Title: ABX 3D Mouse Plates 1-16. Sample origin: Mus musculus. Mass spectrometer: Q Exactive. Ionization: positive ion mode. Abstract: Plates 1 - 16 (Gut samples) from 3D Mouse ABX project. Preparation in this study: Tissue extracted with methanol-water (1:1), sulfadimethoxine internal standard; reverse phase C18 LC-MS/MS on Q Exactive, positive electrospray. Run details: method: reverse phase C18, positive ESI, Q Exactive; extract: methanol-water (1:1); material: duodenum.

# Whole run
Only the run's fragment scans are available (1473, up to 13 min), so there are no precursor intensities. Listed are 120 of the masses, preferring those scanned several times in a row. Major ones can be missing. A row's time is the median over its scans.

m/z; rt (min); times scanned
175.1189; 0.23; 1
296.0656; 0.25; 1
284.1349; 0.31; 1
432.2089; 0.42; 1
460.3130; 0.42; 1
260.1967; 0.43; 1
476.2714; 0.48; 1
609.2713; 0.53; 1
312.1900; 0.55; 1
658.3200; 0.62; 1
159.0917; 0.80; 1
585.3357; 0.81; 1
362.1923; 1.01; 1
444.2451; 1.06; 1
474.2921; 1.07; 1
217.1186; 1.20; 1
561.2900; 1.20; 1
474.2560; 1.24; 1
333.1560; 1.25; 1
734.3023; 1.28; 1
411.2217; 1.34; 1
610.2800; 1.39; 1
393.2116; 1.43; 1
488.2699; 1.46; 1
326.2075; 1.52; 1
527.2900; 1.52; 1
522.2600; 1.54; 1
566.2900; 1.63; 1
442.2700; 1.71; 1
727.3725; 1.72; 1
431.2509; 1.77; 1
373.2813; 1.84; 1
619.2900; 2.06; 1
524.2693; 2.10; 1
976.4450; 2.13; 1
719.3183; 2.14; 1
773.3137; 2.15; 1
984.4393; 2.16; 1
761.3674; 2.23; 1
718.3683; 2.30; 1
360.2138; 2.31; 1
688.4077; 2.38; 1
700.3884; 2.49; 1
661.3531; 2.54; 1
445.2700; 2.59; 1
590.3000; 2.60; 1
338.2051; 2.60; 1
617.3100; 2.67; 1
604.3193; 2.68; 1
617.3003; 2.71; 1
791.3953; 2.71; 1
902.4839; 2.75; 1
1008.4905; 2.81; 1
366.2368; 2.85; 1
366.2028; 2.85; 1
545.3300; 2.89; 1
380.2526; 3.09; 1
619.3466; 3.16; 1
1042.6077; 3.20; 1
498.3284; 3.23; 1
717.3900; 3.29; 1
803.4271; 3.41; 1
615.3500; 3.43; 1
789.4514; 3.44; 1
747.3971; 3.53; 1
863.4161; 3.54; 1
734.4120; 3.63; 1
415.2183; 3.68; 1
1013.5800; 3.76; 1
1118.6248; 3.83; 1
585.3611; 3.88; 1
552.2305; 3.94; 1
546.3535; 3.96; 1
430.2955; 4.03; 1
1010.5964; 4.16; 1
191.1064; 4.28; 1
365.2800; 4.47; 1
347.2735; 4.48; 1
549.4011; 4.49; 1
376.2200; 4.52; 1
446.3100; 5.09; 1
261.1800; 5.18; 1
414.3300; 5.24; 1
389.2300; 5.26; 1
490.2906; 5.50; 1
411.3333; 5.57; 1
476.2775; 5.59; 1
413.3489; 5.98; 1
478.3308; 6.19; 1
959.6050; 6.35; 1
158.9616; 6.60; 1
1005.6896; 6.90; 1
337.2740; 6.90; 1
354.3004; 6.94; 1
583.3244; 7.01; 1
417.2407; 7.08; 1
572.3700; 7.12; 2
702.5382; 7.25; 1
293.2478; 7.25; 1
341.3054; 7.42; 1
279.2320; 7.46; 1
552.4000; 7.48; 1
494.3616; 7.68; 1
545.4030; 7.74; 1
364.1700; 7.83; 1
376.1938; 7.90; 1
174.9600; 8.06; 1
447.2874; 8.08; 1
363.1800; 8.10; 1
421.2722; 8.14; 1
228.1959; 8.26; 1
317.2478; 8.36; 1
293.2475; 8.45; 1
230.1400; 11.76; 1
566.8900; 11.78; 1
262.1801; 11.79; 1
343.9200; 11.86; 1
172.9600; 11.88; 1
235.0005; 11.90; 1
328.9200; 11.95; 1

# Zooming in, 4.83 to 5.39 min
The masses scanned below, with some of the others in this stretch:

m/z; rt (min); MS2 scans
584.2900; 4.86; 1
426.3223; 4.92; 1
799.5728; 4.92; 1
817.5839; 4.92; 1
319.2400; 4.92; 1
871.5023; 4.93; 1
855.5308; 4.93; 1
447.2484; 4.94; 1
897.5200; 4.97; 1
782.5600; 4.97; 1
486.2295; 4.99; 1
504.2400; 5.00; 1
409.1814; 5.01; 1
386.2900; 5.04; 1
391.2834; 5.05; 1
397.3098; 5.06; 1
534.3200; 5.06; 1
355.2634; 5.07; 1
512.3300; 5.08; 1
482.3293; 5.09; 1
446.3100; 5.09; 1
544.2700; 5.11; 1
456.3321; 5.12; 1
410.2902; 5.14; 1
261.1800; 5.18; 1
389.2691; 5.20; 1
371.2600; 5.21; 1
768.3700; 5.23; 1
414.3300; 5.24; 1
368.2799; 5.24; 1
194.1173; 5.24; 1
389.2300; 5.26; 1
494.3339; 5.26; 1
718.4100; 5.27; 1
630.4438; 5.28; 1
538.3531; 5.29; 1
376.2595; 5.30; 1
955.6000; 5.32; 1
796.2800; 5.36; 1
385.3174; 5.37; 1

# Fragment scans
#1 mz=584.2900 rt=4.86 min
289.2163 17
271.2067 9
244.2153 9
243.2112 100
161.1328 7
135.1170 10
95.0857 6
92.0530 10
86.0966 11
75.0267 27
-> Fragments with one fitting formula: 161.1328 C12H17+, 135.1170 C10H15+, 95.0857 C7H11+, 86.0966 C5H12N+. Tentative formulas, best first: C29H46NO9S+ 0.21.

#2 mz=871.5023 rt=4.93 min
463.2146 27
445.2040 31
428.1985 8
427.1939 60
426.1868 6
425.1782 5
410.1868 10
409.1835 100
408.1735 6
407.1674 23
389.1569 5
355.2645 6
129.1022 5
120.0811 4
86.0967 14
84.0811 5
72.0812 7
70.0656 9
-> Fragments with one fitting formula: 86.0967 C5H12N+, 72.0812 C4H10N+, 70.0656 C4H8N+.

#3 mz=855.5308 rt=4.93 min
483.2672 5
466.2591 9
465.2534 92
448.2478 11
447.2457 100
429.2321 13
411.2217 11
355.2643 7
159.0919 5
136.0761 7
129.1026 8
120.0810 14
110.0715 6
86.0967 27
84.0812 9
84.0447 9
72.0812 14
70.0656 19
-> Fragments with one fitting formula: 159.0919 C10H11N2+, 136.0761 C8H10NO+, 120.0810 C8H10N+, 110.0715 C5H8N3+, 86.0967 C5H12N+, 84.0812 C5H10N+, 84.0447 C4H6NO+, 72.0812 C4H10N+, 70.0656 C4H8N+.

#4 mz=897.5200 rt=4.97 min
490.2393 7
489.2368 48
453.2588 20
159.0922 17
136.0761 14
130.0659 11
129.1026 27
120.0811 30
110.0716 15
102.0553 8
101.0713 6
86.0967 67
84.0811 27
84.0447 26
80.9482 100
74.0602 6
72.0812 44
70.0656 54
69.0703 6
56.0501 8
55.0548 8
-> Fragments with one fitting formula: 159.0922 C10H11N2+, 136.0761 C8H10NO+, 130.0659 C9H8N+, 120.0811 C8H10N+, 110.0716 C5H8N3+, 102.0553 C4H8NO2+, 101.0713 C4H9N2O+, 86.0967 C5H12N+, 84.0811 C5H10N+, 84.0447 C4H6NO+, 74.0602 C3H8NO+, 72.0812 C4H10N+, 70.0656 C4H8N+, 69.0703 C5H9+, 56.0501 C3H6N+, 55.0548 C4H7+.

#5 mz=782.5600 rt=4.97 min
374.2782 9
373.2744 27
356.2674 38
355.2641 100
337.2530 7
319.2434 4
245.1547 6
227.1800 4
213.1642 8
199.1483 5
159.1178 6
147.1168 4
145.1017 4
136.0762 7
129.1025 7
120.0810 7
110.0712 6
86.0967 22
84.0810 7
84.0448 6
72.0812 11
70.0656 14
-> Fragments with one fitting formula: 159.1178 C12H15+, 136.0762 C8H10NO+, 120.0810 C8H10N+, 110.0712 C5H8N3+, 86.0967 C5H12N+, 84.0810 C5H10N+, 84.0448 C4H6NO+, 72.0812 C4H10N+, 70.0656 C4H8N+.

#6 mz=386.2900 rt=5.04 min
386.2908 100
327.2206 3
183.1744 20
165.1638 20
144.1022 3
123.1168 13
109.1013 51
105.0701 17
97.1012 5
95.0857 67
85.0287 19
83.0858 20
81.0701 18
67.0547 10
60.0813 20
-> Tentatively the lipid CAR 14:1;O (C21H39NO5, [M+H]+). Estimated probability 0.52.
Peak assignments:
- 386.2908: precursor
- 183.1744: C12H23O+
- 165.1638: C12H21+
- 144.1022: C7H14NO2+
- 123.1168: C9H15+
- 109.1013: C8H13+
- 105.0701: C8H9+
- 97.1012: C7H13+
- 95.0857: C7H11+
- 85.0287: C4H5O2+
- 83.0858: C6H11+
- 81.0701: C6H9+
- 67.0547: C5H7+
- 60.0813: C3H10N+

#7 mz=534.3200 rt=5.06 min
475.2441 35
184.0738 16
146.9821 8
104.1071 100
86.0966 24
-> Tentatively the lipid LPC 16:0;O (C24H50NO8P, [M+Na]+). Estimated probability 0.97.
Peak assignments:
- 475.2441: C21H41NaO8P+ loss of C3H9N
- 146.9821: C2H5NaO4P+
- 104.1071: C5H14NO+
- 86.0966: C5H12N+

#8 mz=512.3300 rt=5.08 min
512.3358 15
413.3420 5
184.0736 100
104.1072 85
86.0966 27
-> Fragments with one fitting formula: 104.1072 C5H14NO+, 86.0966 C5H12N+.

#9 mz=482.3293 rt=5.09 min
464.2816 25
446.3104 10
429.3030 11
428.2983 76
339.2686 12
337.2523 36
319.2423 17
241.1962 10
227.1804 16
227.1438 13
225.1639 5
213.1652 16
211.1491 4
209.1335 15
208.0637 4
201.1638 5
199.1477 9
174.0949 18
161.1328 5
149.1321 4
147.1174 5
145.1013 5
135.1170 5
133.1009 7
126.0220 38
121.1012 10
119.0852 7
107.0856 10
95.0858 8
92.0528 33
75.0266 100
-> Tentatively CSCCNC(=O)CCC(C)C1CCC2C3C(O)C(O)C4CC(O)CCC4(C)C3CCC12C or a related isomer (C27H47NO4S, [M+H]+). Estimated probability 0.52. Class: Steroids and steroid derivatives.
Peak assignments:
- 446.3104: C27H44NO2S+ loss of 2 H2O
- 428.2983: C27H42NOS+ loss of 3 H2O
- 339.2686: C24H35O+
- 337.2523: C24H33O+
- 319.2423: C24H31+
- 241.1962: C18H25+
- 227.1804: C17H23+
- 227.1438: C16H19O+
- 225.1639: C17H21+
- 211.1491: C16H19+
- 209.1335: C16H17+
- 208.0637: C7H14NO4S+
- 201.1638: C15H21+
- 199.1477: C15H19+
- 174.0949: C8H16NOS+
- 161.1328: C12H17+
- 149.1321: C11H17+
- 147.1174: C11H15+
- 145.1013: C11H13+
- 135.1170: C10H15+
- 133.1009: C10H13+
- 126.0220: C2H8NO3S+
- 121.1012: C9H13+
- 119.0852: C9H11+
- 107.0856: C8H11+
- 95.0858: C7H11+
- 92.0528: C3H10NS+
- 75.0266: C3H7S+
Ranked candidates for C27H47NO4S [M+H]+:
- CSCCNC(=O)CCC(C)C1CCC2C3C(O)C(O)C4CC(O)CCC4(C)C3CCC12C, p=32%
- CSCCNC(=O)CCC(C)C1CCC2C3C(O)CC4CC(O)CCC4(C)C3CC(O)C12C, p=17%
- none of these, p=51%

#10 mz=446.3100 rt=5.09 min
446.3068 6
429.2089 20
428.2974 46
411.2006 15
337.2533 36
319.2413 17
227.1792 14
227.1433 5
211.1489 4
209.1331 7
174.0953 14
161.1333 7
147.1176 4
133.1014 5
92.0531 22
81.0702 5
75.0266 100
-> Tentatively CSCCNC(=O)CCC(C)C1CCC2C3C(O)CC4CC(O)CCC4(C)C3CC(O)C12C (C27H47NO4S, [M+H-2H2O]+). Estimated probability 0.65.
Peak assignments:
- 446.3068: precursor
- 428.2974: C27H42NOS+ loss of H2O
- 337.2533: C24H33O+
- 319.2413: C24H31+
- 227.1792: C17H23+
- 227.1433: C16H19O+
- 211.1489: C16H19+
- 209.1331: C16H17+
- 174.0953: C8H16NOS+
- 161.1333: C12H17+
- 147.1176: C11H15+
- 133.1014: C10H13+
- 92.0531: C3H10NS+
- 81.0702: C6H9+
- 75.0266: C3H7S+
Ranked candidates for C27H47NO4S [M+H-2H2O]+:
- CSCCNC(=O)CCC(C)C1CCC2C3C(O)CC4CC(O)CCC4(C)C3CC(O)C12C, p=65%
- none of these, p=35%

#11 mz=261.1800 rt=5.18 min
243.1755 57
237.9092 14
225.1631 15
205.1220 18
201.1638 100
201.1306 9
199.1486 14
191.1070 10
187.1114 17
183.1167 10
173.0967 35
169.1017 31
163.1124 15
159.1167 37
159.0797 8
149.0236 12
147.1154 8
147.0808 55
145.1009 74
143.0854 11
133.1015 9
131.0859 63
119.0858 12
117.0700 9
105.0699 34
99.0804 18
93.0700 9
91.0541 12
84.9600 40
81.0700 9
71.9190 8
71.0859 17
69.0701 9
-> Fragments with one fitting formula: 99.0804 C6H11O+, 81.0700 C6H9+, 71.0859 C5H11+, 69.0701 C5H9+.

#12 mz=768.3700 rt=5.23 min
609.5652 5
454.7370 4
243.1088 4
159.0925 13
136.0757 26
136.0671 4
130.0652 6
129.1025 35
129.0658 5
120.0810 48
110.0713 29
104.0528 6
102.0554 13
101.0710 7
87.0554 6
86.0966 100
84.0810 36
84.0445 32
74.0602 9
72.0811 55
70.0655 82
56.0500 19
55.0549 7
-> Fragments with one fitting formula: 159.0925 C10H11N2+, 130.0652 C9H8N+, 129.0658 C5H9N2O2+, 120.0810 C8H10N+, 110.0713 C5H8N3+, 102.0554 C4H8NO2+, 101.0710 C4H9N2O+, 87.0554 C3H7N2O+, 86.0966 C5H12N+, 84.0810 C5H10N+, 84.0445 C4H6NO+, 74.0602 C3H8NO+, 72.0811 C4H10N+, 70.0655 C4H8N+, 56.0500 C3H6N+, 55.0549 C4H7+.

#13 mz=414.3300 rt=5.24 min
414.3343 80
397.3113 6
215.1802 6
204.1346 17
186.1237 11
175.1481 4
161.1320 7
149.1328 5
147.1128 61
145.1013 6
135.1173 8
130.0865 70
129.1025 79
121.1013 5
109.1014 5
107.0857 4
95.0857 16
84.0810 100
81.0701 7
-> Fragments with one fitting formula: 161.1320 C12H17+, 149.1328 C11H17+, 147.1128 C6H15N2O2+, 145.1013 C11H13+, 135.1173 C10H15+, 130.0865 C6H12NO2+, 121.1013 C9H13+, 95.0857 C7H11+, 84.0810 C5H10N+, 81.0701 C6H9+.

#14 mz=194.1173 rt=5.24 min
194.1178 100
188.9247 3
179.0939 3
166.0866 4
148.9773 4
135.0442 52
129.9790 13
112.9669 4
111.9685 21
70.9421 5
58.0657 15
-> Ion C11H16NO2+, likely [M]+ of C11H16NO2; structure open. Estimated probability 0.72.
Peak assignments:
- 194.1178: precursor
- 166.0866: C9H12NO2+ loss of C2H4
- 135.0442: C8H7O2+ loss of C3H9N
- 58.0657: C3H8N+
Ranked candidates for C11H16NO2 [M]+:
- (4-carboxyphenyl)methyl-trimethylazanium, C[N+](C)(C)Cc1ccc(C(=O)O)cc1, p=50%
- none of these, p=50%

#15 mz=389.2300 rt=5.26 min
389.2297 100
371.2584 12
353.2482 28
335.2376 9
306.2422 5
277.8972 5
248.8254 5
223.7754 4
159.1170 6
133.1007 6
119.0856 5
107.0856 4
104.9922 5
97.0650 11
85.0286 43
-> Ion C21H34NaO5+, likely [M+Na]+ of C21H34O5; structure open. A better scan would help confirm this. Estimated probability 0.75.
Peak assignments:
- 389.2297: precursor
- 159.1170: C12H15+
- 133.1007: C10H13+
- 119.0856: C9H11+
- 107.0856: C8H11+
- 97.0650: C6H9O+
- 85.0286: C4H5O2+
Ranked candidates for C21H34O5 [M+Na]+:
- Cortolone, CC12CCC(O)CC1CCC1C2C(=O)CC2(C)C1CCC2(O)C(O)CO, p=35%
- COC1CC2(CCC3(O2)C(C)C(=O)CC2C(C)(C)C(O)CCC23C)CO1, p=3%
- none of these, p=62%

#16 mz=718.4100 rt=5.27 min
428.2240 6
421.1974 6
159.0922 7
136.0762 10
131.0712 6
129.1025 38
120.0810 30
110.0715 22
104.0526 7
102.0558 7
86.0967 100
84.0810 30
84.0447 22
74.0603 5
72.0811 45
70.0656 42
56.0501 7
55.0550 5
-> Fragments with one fitting formula: 159.0922 C10H11N2+, 136.0762 C8H10NO+, 131.0712 C6H11O3+, 120.0810 C8H10N+, 110.0715 C5H8N3+, 102.0558 C4H8NO2+, 86.0967 C5H12N+, 84.0810 C5H10N+, 84.0447 C4H6NO+, 72.0811 C4H10N+, 70.0656 C4H8N+, 56.0501 C3H6N+.

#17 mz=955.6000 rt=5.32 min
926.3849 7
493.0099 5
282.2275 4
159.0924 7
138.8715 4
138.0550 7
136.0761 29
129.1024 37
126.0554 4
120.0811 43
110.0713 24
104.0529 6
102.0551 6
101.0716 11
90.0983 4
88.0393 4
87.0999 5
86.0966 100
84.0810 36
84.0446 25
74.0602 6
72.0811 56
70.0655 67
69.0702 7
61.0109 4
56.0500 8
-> Fragments with one fitting formula: 159.0924 C10H11N2+, 138.0550 C7H8NO2+, 136.0761 C8H10NO+, 120.0811 C8H10N+, 110.0713 C5H8N3+, 102.0551 C4H8NO2+, 101.0716 C4H9N2O+, 86.0966 C5H12N+, 84.0810 C5H10N+, 84.0446 C4H6NO+, 74.0602 C3H8NO+, 72.0811 C4H10N+, 70.0655 C4H8N+, 69.0702 C5H9+, 56.0500 C3H6N+.

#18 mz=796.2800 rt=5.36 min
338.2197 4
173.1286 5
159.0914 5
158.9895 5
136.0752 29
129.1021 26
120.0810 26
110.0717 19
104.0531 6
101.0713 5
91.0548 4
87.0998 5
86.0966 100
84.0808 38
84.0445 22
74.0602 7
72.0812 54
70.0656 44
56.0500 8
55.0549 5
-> Fragments with one fitting formula: 120.0810 C8H10N+, 101.0713 C4H9N2O+, 86.0966 C5H12N+, 84.0808 C5H10N+, 84.0445 C4H6NO+, 74.0602 C3H8NO+, 72.0812 C4H10N+, 70.0656 C4H8N+, 56.0500 C3H6N+, 55.0549 C4H7+.

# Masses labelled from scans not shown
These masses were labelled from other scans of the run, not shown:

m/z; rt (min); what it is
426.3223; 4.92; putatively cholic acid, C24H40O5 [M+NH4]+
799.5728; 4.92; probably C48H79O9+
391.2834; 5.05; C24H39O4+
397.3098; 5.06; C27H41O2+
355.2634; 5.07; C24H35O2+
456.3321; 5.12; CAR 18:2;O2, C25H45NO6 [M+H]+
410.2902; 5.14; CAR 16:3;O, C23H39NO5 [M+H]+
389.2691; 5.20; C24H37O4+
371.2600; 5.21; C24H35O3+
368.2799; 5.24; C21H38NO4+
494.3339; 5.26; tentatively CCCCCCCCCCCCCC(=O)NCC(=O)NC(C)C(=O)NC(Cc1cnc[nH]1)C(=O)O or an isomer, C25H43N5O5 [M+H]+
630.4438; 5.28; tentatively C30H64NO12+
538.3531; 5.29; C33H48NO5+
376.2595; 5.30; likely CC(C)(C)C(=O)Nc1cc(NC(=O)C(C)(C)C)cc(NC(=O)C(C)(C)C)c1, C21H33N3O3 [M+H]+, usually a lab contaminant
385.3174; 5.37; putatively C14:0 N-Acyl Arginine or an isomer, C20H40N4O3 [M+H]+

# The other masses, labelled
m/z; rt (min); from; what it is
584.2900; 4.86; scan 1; no label
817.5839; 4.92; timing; probably [2M+H]+ of the molecule that gives 426.3223 (putatively cholic acid)
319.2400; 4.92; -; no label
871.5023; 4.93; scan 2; no label
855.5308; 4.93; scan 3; no label
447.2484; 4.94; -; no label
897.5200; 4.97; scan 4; no label
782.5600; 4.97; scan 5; no label
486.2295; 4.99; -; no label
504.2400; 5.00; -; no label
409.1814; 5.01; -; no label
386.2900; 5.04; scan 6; tentatively CAR 14:1;O, C21H39NO5 [M+H]+
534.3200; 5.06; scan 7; tentatively LPC 16:0;O, C24H50NO8P [M+Na]+
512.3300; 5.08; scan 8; no label
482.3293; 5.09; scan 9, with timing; tentatively CSCCNC(=O)CCC(C)C1CCC2C3C(O)C(O)C4CC(O)CCC4(C)C3CCC12C or an isomer, C27H47NO4S [M+H]+, though it may just be [M+H]+ of the molecule that gives 446.3100 (C27H47NO4S)
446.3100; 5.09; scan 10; tentatively CSCCNC(=O)CCC(C)C1CCC2C3C(O)CC4CC(O)CCC4(C)C3CC(O)C12C, C27H47NO4S [M+H-2H2O]+
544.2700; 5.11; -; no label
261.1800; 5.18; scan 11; no label
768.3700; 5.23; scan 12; no label
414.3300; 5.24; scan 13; no label
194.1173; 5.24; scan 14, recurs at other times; probably C11H16NO2 [M]+ (perhaps background, or a peak's tail)
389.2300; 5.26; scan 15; probably C21H34O5 [M+Na]+
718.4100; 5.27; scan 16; no label
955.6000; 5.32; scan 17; no label
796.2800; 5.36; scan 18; no label

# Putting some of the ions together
- At 4.92 min, 2 masses probably come from one molecule, putatively cholic acid (C24H40O5): 426.3223 [M+NH4]+ and 817.5839 [2M+H]+.